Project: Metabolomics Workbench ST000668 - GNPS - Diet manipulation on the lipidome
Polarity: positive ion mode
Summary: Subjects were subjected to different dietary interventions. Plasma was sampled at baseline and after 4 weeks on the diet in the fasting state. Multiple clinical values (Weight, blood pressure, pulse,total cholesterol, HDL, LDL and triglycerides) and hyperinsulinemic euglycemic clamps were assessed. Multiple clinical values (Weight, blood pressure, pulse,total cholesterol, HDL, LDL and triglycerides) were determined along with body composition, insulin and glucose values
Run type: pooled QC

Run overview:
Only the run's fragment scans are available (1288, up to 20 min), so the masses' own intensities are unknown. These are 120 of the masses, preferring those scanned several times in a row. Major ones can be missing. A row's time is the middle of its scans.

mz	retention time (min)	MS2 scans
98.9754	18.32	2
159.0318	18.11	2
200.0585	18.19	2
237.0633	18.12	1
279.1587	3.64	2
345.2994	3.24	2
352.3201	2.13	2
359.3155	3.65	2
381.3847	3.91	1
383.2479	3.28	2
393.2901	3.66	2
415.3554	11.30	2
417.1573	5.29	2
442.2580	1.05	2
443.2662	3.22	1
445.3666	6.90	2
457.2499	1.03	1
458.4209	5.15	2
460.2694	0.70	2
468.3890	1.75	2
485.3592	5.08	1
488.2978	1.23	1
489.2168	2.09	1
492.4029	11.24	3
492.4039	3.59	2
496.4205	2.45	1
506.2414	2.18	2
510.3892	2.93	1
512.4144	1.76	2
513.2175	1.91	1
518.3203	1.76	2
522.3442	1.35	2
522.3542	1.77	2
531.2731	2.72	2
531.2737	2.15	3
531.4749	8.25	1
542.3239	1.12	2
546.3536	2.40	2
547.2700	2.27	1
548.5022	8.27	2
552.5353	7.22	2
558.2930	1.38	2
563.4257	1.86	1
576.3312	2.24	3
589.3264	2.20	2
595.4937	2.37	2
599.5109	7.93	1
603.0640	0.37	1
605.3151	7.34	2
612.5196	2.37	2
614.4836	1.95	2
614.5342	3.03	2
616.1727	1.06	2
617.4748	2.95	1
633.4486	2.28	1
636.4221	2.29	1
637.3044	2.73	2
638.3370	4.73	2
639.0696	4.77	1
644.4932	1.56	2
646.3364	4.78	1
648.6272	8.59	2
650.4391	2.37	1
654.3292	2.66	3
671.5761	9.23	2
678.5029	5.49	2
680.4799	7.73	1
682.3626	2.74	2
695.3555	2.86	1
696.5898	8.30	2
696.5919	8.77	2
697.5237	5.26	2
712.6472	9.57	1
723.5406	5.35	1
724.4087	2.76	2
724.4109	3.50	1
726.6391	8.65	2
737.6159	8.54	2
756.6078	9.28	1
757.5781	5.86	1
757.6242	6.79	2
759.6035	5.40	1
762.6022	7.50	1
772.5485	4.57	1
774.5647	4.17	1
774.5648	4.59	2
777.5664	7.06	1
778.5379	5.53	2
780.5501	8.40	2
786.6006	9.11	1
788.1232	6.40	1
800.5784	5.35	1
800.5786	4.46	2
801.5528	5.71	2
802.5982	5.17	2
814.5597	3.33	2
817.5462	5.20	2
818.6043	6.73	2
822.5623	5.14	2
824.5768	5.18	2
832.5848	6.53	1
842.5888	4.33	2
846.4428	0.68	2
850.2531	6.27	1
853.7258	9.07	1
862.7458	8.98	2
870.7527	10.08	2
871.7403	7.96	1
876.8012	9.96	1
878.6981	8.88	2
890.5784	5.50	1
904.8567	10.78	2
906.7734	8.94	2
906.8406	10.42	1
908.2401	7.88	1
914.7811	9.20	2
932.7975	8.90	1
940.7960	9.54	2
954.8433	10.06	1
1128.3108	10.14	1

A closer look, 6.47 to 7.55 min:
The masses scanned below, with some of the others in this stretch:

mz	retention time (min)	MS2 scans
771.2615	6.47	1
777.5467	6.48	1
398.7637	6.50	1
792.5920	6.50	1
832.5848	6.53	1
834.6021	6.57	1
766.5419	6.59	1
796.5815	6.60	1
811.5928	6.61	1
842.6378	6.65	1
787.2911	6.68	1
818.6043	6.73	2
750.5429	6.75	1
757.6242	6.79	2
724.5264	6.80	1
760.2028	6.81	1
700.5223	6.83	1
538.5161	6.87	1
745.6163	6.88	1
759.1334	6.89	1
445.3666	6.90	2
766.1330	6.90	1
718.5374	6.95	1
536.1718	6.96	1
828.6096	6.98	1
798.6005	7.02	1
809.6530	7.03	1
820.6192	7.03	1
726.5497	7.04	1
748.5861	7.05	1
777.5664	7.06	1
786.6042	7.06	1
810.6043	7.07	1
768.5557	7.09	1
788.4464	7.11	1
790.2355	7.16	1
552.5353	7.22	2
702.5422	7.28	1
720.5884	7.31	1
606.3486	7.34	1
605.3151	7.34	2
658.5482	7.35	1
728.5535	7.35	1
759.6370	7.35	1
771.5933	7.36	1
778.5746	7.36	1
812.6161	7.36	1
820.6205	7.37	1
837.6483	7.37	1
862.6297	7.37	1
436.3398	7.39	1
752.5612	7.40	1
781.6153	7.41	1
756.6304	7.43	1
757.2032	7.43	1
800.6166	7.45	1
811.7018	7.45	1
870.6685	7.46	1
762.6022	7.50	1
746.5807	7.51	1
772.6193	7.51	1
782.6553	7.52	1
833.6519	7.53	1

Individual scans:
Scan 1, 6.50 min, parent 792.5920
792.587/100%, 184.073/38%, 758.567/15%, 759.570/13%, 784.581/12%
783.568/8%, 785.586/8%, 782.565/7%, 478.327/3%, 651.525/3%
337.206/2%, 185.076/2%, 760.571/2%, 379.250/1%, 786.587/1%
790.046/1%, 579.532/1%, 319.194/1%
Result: Level 3: PC O-38:6 | C46H82NO7P | [M+H]+.
Annotated peaks: 184.073: C5H15NO4P+; 478.327: C24H49NO6P+; 792.587: precursor

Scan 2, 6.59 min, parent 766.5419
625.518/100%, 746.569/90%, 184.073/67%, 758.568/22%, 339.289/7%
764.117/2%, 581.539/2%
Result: Composition C43H77NO8P+; not identified further.
Annotated peaks: 184.073: C5H15NO4P+; 339.289: C21H39O3+; 625.518: C41H69O4+

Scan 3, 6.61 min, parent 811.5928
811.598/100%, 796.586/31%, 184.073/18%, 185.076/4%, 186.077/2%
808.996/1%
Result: Best ion formula, uncertain: C45H84N2O8P+.

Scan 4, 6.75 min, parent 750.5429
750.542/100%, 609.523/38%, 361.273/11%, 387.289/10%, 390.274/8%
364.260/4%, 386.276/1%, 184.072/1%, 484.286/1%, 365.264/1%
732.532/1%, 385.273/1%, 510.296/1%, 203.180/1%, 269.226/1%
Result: Ion C43H77NO7P+, likely [M+H]+ of C43H76NO7P; structure open.
Annotated peaks: 361.273: C23H37O3+; 364.260: C18H39NO4P+; 387.289: C25H39O3+; 390.274: C20H41NO4P+; 609.523: C41H69O3+; 750.542: precursor

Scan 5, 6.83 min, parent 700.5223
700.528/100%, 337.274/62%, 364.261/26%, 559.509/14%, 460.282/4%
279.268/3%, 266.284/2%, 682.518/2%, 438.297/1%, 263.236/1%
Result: A weak lead: PE O-34:3, C39H74NO7P, [M+H]+.
Annotated peaks: 279.268: C19H35O+; 337.274: C21H37O3+; 460.282: C23H43NO6P+; 559.509: C37H67O3+; 700.528: precursor

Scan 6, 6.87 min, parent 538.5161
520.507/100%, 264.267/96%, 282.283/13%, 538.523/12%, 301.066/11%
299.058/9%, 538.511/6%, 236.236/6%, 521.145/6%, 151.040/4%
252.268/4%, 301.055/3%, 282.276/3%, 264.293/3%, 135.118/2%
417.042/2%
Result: A weak lead: Cer 34:1;O2, C34H67NO3, [M+H]+.
Annotated peaks: 236.236: C16H30N+; 264.267: C18H34N+; 520.507: C34H66NO2+ (H2O lost); 538.523: precursor

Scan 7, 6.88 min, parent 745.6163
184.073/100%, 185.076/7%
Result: Lipid SM 37:1;O2 (C42H85N2O6P, [M+H]+); chains and positions are not fixed.
Annotated peaks: 184.073: C5H15NO4P+

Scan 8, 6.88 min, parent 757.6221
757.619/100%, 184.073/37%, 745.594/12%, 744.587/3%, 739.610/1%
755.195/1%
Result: [M+H]+ of SM 38:2;O2, C43H85N2O6P (rule-based lipid annotation). Only the total of carbons and double bonds is known.
Annotated peaks: 184.073: C5H15NO4P+; 757.619: precursor

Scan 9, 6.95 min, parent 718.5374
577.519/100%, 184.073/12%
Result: Composition C39H77NO8P+; not identified further.
Annotated peaks: 184.073: C5H15NO4P+; 577.519: C37H69O4+

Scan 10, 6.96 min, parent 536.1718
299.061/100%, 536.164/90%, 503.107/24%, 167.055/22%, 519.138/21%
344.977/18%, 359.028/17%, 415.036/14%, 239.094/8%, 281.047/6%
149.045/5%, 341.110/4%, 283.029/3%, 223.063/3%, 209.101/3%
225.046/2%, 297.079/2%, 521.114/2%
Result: Reads as siloxane background ion.

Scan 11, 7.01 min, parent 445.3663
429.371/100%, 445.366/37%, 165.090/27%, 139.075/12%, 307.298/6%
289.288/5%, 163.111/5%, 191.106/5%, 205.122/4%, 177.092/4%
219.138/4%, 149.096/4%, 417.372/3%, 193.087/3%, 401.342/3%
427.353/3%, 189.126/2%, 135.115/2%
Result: The ion is best explained as C29H49O3+.
Annotated peaks: 139.075: C8H11O2+; 163.111: C11H15O+; 165.090: C10H13O2+; 191.106: C12H15O2+; 205.122: C13H17O2+; 289.288: C21H37+; 307.298: C21H39O+; 445.366: precursor

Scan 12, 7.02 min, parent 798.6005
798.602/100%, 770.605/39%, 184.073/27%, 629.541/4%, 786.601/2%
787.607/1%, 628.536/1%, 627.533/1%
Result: Composition C45H85NO8P+; not identified further. Likely class: Glycerophospholipids.
Annotated peaks: 184.073: C5H15NO4P+; 770.605: C44H85NO7P+ (CO lost); 798.602: precursor

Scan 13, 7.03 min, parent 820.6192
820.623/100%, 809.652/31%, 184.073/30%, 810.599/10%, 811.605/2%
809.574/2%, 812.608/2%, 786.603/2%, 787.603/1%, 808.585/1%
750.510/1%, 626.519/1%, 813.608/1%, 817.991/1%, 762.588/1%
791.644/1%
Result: Level 3: PC O-40:6 | C48H86NO7P | [M+H]+.
Annotated peaks: 184.073: C5H15NO4P+; 820.623: precursor

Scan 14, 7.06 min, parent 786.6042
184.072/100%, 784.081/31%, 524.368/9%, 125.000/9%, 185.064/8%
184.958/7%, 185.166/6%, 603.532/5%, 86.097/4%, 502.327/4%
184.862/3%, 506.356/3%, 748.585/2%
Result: Composition C44H85NO8P+; not identified further.
Annotated peaks: 125.000: C2H6O4P+; 184.072: C5H15NO4P+; 524.368: C26H55NO7P+; 603.532: C39H71O4+

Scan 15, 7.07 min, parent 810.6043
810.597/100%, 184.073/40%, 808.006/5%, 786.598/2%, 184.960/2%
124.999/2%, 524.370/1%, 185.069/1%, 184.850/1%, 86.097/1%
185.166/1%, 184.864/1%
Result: Ion C46H85NO8P+, likely [M+H]+ of C46H84NO8P; structure open.
Annotated peaks: 124.999: C2H6O4P+; 184.073: C5H15NO4P+; 810.597: precursor

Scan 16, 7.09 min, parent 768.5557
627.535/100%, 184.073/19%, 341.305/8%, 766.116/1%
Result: Composition C43H79NO8P+; not identified further. Likely class: Glycerophospholipids.
Annotated peaks: 184.073: C5H15NO4P+; 341.305: C21H41O3+; 627.535: C41H71O4+

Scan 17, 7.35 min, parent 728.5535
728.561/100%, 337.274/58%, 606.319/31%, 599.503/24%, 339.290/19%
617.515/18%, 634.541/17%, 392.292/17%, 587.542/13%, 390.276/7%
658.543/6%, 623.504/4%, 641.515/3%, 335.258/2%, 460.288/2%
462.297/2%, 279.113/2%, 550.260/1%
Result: Ion C41H79NO7P+, likely [M+H]+ of C41H78NO7P; structure open. Likely class: Glycerophospholipids.
Annotated peaks: 337.274: C21H37O3+; 339.290: C21H39O3+; 587.542: C39H71O3+; 599.503: C39H67O4+; 728.561: precursor

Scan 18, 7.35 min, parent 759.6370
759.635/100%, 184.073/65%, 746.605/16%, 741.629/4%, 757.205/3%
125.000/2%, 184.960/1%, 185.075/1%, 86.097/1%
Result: sphingomyelin; SM 38:1;O2; C43H87N2O6P; [M+H]+. Sum composition; the individual chains are not resolved.
Annotated peaks: 184.073: C5H15NO4P+; 741.629: C43H86N2O5P+ (H2O lost); 759.635: precursor

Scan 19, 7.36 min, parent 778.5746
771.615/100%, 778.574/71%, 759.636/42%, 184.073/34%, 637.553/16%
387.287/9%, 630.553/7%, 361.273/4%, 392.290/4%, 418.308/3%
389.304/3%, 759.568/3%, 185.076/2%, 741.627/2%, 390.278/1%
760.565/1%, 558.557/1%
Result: Best ion formula, uncertain: C45H81NO7P+. Some main peaks are unassigned, so the spectrum may be mixed.

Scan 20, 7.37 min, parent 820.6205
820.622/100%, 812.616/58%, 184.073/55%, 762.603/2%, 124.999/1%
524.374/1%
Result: [M+H]+ of PC O-40:6, C48H86NO7P (rule-based lipid annotation).
Annotated peaks: 184.073: C5H15NO4P+; 820.622: precursor

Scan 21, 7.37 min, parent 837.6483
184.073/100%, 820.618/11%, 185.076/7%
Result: Comes out with scan 20, and together they fit one molecule, C48H86NO7P, as [M+H]+ there and [M+NH4]+ here. The ion is then C48H90N2O7P+.
Annotated peaks: 184.073: C5H15NO4P+; 820.618: C48H87NO7P+ (NH3 lost)

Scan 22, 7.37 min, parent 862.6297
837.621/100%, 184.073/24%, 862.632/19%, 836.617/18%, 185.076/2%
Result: Likely the lipid PC 42:6 (C50H88NO8P, [M+H]+).
Annotated peaks: 184.073: C5H15NO4P+; 836.617: C48H87NO8P+ (C2H2 lost); 837.621: C48H88NO8P+•; 862.632: precursor

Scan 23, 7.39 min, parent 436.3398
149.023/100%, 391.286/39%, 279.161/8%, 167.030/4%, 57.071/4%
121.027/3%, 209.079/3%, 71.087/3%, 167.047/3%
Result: Ion C26H46NO4+, likely [M+NH4]+ of C26H42O4; structure open.
Annotated peaks: 149.023: C8H5O3+; 391.286: C24H39O4+ (C2H7N lost)

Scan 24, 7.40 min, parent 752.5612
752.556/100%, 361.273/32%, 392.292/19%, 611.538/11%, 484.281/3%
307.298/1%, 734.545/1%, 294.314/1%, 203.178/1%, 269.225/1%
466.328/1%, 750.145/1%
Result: Composition C43H79NO7P+; not identified further.
Annotated peaks: 307.298: C21H39O+; 361.273: C23H37O3+; 484.281: C25H43NO6P+; 611.538: C41H71O3+; 734.545: C43H77NO6P+ (H2O lost); 752.556: precursor

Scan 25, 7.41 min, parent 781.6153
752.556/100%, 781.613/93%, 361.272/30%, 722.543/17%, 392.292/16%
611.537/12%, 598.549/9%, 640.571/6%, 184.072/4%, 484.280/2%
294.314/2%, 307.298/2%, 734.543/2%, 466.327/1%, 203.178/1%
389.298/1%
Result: Comes out with scan 18, and the two masses fit one molecule, C43H87N2O6P, as [M+H]+ there and [M+Na]+ here. That would make the ion C43H87N2NaO6P+.

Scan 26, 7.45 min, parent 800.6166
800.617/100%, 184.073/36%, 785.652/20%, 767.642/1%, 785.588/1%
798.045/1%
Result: Best ion formula, uncertain: C45H87NO8P+. Likely class: Glycerophospholipids. This scan alone may not settle the call.
Annotated peaks: 184.073: C5H15NO4P+; 800.617: precursor

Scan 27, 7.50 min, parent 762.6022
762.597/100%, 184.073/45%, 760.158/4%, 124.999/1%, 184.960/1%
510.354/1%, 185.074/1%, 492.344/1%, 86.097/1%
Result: PC 34:0, C42H84NO8P, [M+H]+; phosphatidylcholine by its class-specific fragments. Only the total of carbons and double bonds is known.
Annotated peaks: 184.073: C5H15NO4P+; 762.597: precursor

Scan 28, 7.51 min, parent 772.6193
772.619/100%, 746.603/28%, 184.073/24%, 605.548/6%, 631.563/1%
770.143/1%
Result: Level 3: PC O-36:2 | C44H86NO7P | [M+H]+.
Annotated peaks: 184.073: C5H15NO4P+; 605.548: C39H73O4+; 746.603: C42H85NO7P+ (C2H2 lost); 772.619: precursor

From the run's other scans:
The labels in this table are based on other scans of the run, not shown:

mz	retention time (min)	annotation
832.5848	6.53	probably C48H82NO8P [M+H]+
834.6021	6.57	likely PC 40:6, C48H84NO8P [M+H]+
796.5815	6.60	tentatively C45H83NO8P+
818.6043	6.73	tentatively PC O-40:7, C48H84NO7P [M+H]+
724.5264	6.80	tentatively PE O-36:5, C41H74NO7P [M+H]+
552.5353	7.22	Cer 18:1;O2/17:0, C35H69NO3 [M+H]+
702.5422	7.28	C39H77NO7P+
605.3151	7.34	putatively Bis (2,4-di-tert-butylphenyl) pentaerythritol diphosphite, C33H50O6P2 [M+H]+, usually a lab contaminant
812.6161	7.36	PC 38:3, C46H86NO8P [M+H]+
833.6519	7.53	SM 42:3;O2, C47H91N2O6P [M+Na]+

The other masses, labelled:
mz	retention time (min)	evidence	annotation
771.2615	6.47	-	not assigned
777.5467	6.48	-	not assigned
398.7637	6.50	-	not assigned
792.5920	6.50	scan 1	PC O-38:6, C46H82NO7P [M+H]+
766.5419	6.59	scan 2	C43H77NO8P+
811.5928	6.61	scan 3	tentatively C45H84N2O8P+
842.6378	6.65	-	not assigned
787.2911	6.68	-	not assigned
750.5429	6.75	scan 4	probably C43H76NO7P [M+H]+
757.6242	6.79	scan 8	SM 38:2;O2, C43H85N2O6P [M+H]+
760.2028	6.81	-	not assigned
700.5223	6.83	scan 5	tentatively PE O-34:3, C39H74NO7P [M+H]+
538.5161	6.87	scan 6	tentatively Cer 34:1;O2, C34H67NO3 [M+H]+
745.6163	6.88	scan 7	SM 37:1;O2, C42H85N2O6P [M+H]+
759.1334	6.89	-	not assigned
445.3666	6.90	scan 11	C29H49O3+
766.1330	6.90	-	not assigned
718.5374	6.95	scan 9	C39H77NO8P+
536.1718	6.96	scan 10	probably a siloxane background ion
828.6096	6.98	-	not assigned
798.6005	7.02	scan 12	C45H85NO8P+
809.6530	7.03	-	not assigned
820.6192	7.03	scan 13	PC O-40:6, C48H86NO7P [M+H]+
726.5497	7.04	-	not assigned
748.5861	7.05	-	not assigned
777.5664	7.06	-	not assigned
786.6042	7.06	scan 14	C44H85NO8P+
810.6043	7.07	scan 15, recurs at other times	probably C46H84NO8P [M+H]+ (perhaps background, or a peak's tail)
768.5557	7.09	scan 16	C43H79NO8P+
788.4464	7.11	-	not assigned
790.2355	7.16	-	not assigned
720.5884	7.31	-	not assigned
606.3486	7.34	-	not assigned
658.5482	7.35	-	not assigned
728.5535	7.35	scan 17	probably C41H78NO7P [M+H]+
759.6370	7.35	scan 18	SM 38:1;O2, C43H87N2O6P [M+H]+
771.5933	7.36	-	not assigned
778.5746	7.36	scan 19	tentatively C45H81NO7P+ (the spectrum may be mixed)
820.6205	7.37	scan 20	PC O-40:6, C48H86NO7P [M+H]+
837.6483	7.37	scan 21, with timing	probably [M+NH4]+ of the molecule that gives 820.6205 (PC O-40:6)
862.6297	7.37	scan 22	likely PC 42:6, C50H88NO8P [M+H]+
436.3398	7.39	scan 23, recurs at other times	probably C26H42O4 [M+NH4]+ (perhaps background, or a peak's tail)
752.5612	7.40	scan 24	C43H79NO7P+
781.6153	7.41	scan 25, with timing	probably [M+Na]+ of the molecule that gives 759.6370 (SM 38:1;O2)
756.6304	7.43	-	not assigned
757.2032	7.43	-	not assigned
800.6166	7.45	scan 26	tentatively C45H87NO8P+
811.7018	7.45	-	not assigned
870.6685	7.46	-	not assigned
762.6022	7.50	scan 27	PC 34:0, C42H84NO8P [M+H]+
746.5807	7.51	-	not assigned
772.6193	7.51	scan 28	PC O-36:2, C44H86NO7P [M+H]+
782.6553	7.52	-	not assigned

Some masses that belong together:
- At 7.35 min, 2 masses probably come from one molecule, SM 38:1;O2 (C43H87N2O6P): 759.6370 [M+H]+ and 781.6153 [M+Na]+.
- At 7.37 min, 2 masses probably come from one molecule, PC O-40:6 (C48H86NO7P): 820.6205 [M+H]+ and 837.6483 [M+NH4]+.